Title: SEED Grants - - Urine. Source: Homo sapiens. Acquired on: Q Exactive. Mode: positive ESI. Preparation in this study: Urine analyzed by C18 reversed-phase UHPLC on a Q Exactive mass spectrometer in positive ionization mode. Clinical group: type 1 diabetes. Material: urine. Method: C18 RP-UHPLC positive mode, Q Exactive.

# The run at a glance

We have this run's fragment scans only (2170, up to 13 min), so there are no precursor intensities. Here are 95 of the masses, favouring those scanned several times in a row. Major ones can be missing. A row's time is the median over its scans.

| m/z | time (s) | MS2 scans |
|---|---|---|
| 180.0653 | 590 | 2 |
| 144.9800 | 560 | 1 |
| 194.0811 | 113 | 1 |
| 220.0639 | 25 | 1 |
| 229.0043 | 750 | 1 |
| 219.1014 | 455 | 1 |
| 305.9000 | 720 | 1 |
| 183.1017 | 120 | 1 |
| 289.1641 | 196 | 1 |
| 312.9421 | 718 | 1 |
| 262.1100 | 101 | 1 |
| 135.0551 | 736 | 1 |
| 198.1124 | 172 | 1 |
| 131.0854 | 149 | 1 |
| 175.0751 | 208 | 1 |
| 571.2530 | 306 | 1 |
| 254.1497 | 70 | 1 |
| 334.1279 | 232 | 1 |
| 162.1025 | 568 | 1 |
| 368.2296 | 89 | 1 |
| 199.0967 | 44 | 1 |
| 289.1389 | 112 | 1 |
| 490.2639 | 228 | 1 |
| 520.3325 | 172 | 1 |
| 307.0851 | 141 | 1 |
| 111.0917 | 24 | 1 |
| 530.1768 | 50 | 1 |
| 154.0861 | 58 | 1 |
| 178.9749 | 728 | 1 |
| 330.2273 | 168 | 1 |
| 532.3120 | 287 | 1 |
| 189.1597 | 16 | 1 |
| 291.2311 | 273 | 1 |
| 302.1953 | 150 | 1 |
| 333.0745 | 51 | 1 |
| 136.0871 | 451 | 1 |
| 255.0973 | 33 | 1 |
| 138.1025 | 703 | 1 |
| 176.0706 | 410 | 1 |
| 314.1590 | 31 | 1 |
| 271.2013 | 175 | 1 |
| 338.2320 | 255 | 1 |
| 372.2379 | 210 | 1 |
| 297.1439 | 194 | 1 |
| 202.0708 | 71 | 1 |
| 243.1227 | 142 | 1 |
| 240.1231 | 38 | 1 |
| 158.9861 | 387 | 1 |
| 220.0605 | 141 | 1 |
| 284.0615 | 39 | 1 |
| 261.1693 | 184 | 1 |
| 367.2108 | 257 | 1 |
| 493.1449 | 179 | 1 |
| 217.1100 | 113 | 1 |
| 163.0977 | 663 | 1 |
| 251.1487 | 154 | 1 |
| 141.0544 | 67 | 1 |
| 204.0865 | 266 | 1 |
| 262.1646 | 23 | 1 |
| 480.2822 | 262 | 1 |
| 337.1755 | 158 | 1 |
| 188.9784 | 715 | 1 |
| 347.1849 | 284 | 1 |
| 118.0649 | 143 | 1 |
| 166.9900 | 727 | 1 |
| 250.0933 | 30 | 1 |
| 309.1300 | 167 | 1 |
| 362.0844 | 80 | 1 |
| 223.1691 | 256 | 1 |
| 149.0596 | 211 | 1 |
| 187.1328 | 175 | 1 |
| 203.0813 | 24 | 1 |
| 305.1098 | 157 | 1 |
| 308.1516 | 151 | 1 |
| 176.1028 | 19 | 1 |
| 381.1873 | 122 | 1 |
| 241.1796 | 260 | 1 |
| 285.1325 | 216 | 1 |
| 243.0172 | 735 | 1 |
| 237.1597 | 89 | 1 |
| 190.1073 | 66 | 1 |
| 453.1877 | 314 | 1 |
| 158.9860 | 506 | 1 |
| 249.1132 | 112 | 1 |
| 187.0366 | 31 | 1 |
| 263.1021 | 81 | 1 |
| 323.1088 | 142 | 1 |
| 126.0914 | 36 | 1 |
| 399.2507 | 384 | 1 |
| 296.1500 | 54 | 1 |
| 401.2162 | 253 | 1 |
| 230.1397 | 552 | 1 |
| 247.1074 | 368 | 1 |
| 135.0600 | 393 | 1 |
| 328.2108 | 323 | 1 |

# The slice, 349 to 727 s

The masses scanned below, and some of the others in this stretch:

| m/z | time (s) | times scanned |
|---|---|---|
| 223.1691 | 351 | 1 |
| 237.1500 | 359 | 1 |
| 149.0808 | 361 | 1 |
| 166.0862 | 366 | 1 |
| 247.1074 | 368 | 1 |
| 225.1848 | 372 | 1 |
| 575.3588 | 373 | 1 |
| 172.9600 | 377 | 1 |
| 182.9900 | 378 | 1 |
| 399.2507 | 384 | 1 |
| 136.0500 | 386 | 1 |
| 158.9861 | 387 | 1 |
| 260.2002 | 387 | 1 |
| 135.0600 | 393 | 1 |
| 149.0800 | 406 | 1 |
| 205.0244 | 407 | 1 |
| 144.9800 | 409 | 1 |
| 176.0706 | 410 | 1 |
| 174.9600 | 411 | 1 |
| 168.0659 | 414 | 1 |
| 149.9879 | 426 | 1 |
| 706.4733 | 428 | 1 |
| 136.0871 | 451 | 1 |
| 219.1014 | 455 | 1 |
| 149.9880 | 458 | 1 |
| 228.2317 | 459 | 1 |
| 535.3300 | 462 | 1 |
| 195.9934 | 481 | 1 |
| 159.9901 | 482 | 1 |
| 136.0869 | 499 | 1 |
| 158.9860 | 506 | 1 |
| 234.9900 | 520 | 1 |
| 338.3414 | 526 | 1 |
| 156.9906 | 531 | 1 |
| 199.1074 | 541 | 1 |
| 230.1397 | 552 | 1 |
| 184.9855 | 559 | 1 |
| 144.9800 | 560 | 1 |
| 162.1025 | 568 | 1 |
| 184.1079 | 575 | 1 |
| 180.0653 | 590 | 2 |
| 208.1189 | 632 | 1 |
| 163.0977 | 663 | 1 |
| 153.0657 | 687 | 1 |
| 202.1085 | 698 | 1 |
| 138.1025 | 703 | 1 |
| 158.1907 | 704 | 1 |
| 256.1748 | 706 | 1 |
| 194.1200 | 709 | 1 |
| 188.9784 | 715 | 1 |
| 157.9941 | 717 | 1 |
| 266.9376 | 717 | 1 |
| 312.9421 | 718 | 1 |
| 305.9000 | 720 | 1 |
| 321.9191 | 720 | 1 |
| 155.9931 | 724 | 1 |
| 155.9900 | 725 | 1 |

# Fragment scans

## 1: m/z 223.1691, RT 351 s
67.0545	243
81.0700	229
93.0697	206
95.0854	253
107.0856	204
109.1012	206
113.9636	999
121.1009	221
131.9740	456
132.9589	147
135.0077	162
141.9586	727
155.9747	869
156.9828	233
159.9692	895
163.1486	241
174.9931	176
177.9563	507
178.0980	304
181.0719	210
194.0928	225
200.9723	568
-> Tentative composition C14H23O2+. Some main peaks are unassigned, so the spectrum may be mixed.

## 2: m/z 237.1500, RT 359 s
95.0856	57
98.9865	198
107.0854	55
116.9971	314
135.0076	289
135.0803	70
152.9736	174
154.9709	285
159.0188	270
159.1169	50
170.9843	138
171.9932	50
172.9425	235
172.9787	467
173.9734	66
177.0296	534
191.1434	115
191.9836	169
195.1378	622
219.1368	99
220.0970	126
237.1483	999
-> By mass alone: 159.1169 C12H15+, 107.0854 C8H11+, 95.0856 C7H11+.

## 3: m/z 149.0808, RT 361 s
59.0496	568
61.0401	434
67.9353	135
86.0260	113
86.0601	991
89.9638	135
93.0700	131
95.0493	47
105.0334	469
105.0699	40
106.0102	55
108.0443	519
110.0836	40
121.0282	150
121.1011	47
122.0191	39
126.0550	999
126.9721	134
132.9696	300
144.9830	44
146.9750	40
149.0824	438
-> Likely formula C6H12O4 ([M+H]+, ion C6H13O4+). Some main peaks are unassigned, so the spectrum may be mixed.

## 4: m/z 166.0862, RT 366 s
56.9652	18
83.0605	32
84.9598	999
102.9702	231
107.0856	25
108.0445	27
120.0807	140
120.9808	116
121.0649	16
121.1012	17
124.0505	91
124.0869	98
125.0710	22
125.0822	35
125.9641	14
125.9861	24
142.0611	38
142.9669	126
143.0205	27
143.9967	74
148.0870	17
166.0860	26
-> The ion is C9H12NO2+. Some main peaks are unassigned, so the spectrum may be mixed.

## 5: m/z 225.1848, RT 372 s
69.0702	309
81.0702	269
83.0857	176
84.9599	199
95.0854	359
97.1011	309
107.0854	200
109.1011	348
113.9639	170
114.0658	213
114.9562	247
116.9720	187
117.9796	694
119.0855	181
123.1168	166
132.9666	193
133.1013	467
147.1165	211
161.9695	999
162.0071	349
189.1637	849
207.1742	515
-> The ion is C14H25O2+.
Assigned peaks:
- 207.1742 C14H23O+
- 189.1637 C14H21+
- 147.1165 C11H15+
- 123.1168 C9H15+
- 119.0855 C9H11+
- 109.1011 C8H13+
- 107.0854 C8H11+
- 97.1011 C7H13+
- 95.0854 C7H11+
- 83.0857 C6H11+
- 81.0702 C6H9+
- 69.0702 C5H9+

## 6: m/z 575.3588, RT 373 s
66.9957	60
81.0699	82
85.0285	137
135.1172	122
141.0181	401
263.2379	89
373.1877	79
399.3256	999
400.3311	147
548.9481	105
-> Mass differences fit C6H8O6 to 399.3256. By mass alone: 135.1172 C10H15+, 85.0285 C4H5O2+, 81.0699 C6H9+. Tentative formulas, best first: C34H47N4O4+, score 0.09.

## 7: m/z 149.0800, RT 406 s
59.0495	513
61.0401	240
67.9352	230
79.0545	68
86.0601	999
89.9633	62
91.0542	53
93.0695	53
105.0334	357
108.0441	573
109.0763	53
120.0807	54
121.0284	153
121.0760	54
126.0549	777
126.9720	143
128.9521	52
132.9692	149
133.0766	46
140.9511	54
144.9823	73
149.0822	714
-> By mass alone: 86.0601 C4H8NO+, 59.0495 C3H7O+.

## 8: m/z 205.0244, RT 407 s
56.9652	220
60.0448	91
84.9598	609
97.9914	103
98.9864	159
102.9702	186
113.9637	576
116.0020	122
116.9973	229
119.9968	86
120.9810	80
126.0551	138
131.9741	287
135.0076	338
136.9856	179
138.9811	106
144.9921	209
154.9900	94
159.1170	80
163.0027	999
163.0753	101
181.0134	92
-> Reads as inorganic or metal-containing ion.

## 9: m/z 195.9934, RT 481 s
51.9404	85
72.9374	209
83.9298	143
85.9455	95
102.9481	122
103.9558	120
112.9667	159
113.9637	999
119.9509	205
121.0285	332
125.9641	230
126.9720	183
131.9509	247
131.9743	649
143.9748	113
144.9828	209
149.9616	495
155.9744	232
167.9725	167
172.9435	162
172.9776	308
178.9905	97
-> Reads as inorganic or metal-containing ion.

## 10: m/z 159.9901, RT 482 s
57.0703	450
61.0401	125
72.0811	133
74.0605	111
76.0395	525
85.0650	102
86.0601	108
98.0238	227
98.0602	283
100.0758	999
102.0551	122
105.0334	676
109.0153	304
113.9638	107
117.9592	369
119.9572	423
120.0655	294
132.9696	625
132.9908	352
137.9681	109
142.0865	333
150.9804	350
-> Unknown.

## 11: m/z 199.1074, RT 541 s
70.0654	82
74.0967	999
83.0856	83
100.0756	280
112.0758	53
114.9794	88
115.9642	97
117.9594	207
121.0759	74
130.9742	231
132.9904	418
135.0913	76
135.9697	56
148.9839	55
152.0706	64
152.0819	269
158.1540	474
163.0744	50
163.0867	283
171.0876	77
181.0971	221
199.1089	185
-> Likely formula C9H14N2O3 ([M+H]+, ion C9H15N2O3+).
Chance of each structure for C9H14N2O3 [M+H]+:
- 2-Methyl-3-(2',3',4'-trihydroxybutyl)pyrazine, Cc1nccnc1CC(O)C(O)CO 49%
- something else 51%
Assigned peaks:
- 199.1089 C9H15N2O3+ (precursor)
- 181.0971 C9H13N2O2+
- 163.0867 C9H11N2O+
- 152.0706 C8H10NO2+
- 135.0913 C8H11N2+
- 121.0759 C7H9N2+
- 112.0758 C6H10NO+
- 100.0756 C5H10NO+
- 83.0856 C6H11+
- 74.0967 C4H12N+
- 70.0654 C4H8N+

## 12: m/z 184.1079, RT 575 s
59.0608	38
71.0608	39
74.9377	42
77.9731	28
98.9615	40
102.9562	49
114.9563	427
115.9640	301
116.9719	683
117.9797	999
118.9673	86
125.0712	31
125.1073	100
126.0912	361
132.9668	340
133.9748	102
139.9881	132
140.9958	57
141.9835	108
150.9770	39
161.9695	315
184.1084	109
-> Tentative composition C8H14N3O2+. This ion alone may not settle the call. Some main peaks are unassigned, so the spectrum may be mixed.

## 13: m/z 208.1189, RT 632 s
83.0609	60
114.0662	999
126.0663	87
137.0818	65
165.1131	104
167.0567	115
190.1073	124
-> Likely formula C9H13N5O ([M+H]+, ion C9H14N5O+).
Assigned peaks:
- 165.1131 C8H13N4+
- 137.0818 C6H9N4+
- 126.0663 C5H8N3O+
- 114.0662 C4H8N3O+
- 83.0609 C4H7N2+

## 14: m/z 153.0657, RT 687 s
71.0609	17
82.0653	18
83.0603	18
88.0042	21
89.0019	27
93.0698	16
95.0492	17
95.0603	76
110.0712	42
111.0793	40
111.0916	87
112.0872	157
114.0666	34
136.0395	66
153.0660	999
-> Likely formula C7H8N2O2 ([M+H]+, ion C7H9N2O2+).

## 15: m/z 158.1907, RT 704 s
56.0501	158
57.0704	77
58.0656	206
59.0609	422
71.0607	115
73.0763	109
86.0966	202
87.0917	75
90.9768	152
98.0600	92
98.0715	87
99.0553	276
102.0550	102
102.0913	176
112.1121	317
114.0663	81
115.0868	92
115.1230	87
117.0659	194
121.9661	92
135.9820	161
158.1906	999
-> Likely formula C10H23N ([M+H]+, ion C10H24N+).

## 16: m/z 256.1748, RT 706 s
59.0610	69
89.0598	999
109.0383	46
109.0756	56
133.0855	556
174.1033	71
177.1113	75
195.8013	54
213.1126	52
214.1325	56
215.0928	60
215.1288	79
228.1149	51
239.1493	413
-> Likely pentaethylene glycol, OCCOCCOCCOCCOCCO (C10H22O6, [M+NH4]+). Likely class: Organooxygen compounds.
Chance of each structure for C10H22O6 [M+NH4]+:
- pentaethylene glycol, OCCOCCOCCOCCOCCO 88%
- something else 12%
Assigned peaks:
- 239.1493 C10H23O6+
- 177.1113 C8H17O4+
- 133.0855 C6H13O3+
- 89.0598 C4H9O2+

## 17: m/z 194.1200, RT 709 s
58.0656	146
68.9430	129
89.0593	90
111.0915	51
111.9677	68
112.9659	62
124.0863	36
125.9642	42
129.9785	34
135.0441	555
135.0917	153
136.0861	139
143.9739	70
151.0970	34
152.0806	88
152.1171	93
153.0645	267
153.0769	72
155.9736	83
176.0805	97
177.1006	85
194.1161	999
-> By mass alone: 89.0593 C4H9O2+, 58.0656 C3H8N+. Often a marker: 89.0593 (polyethylene glycol unit); isomers are possible.

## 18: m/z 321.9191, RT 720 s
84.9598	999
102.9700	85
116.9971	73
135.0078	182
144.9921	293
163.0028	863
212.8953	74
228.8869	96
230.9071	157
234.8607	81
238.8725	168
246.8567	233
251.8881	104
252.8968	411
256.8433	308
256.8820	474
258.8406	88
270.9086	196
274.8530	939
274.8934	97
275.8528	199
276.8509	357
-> Reads as inorganic or metal-containing ion.

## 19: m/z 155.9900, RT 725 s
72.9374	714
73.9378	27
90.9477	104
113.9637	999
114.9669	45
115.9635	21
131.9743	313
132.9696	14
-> Reads as inorganic or metal-containing ion.

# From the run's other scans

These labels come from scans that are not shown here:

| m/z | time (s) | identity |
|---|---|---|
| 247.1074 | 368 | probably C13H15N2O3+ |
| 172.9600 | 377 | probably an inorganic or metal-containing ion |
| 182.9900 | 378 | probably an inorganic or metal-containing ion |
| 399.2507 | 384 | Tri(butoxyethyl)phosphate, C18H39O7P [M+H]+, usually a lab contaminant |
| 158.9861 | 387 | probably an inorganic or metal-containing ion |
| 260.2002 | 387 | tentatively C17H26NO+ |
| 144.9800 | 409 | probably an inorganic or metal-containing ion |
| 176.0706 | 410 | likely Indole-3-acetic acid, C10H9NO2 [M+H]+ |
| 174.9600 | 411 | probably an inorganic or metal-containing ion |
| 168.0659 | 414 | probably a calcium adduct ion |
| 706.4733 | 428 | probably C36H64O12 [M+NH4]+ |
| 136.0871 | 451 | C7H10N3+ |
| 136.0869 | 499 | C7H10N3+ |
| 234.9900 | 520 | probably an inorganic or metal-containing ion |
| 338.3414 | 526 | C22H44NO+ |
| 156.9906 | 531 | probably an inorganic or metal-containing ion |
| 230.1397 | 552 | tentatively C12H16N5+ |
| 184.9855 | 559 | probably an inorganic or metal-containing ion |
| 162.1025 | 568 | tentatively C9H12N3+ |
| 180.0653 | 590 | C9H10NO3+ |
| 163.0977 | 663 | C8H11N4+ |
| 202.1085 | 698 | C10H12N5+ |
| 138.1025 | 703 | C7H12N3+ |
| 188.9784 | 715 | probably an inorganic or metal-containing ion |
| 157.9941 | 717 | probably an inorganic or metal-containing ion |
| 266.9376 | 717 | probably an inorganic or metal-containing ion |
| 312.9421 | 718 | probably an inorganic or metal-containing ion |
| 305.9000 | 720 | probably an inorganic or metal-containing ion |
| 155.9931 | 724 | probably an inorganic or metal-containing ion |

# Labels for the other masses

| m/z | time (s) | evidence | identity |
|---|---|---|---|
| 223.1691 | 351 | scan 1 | tentatively C14H23O2+ (the spectrum may be mixed) |
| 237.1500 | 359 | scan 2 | unassigned |
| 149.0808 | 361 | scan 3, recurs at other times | probably C6H12O4 [M+H]+ (the spectrum may be mixed) (perhaps background, or a peak's tail) |
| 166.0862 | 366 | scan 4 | probably C9H12NO2+ (the spectrum may be mixed) |
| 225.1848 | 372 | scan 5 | C14H25O2+ |
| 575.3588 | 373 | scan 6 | unassigned |
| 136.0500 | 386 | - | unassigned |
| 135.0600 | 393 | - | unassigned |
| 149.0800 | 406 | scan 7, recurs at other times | unassigned (perhaps background, or a peak's tail) |
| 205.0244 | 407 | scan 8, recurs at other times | probably an inorganic or metal-containing ion (perhaps background, or a peak's tail) |
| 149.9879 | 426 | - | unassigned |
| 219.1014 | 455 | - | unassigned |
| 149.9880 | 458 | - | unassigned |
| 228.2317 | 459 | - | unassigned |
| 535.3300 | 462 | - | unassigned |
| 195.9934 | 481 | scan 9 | probably an inorganic or metal-containing ion |
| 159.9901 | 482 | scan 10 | unassigned |
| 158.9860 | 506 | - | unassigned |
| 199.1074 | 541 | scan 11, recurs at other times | probably C9H14N2O3 [M+H]+ (perhaps background, or a peak's tail) |
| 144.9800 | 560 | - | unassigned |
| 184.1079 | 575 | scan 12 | tentatively C8H14N3O2+ (the spectrum may be mixed) |
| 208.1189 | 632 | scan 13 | probably C9H13N5O [M+H]+ |
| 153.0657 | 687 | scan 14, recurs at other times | probably C7H8N2O2 [M+H]+ (perhaps background, or a peak's tail) |
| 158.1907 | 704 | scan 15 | probably C10H23N [M+H]+ |
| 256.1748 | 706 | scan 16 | likely pentaethylene glycol, C10H22O6 [M+NH4]+, usually a lab contaminant |
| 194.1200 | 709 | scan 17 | unassigned |
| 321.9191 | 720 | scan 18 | probably an inorganic or metal-containing ion |
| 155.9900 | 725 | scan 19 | probably an inorganic or metal-containing ion |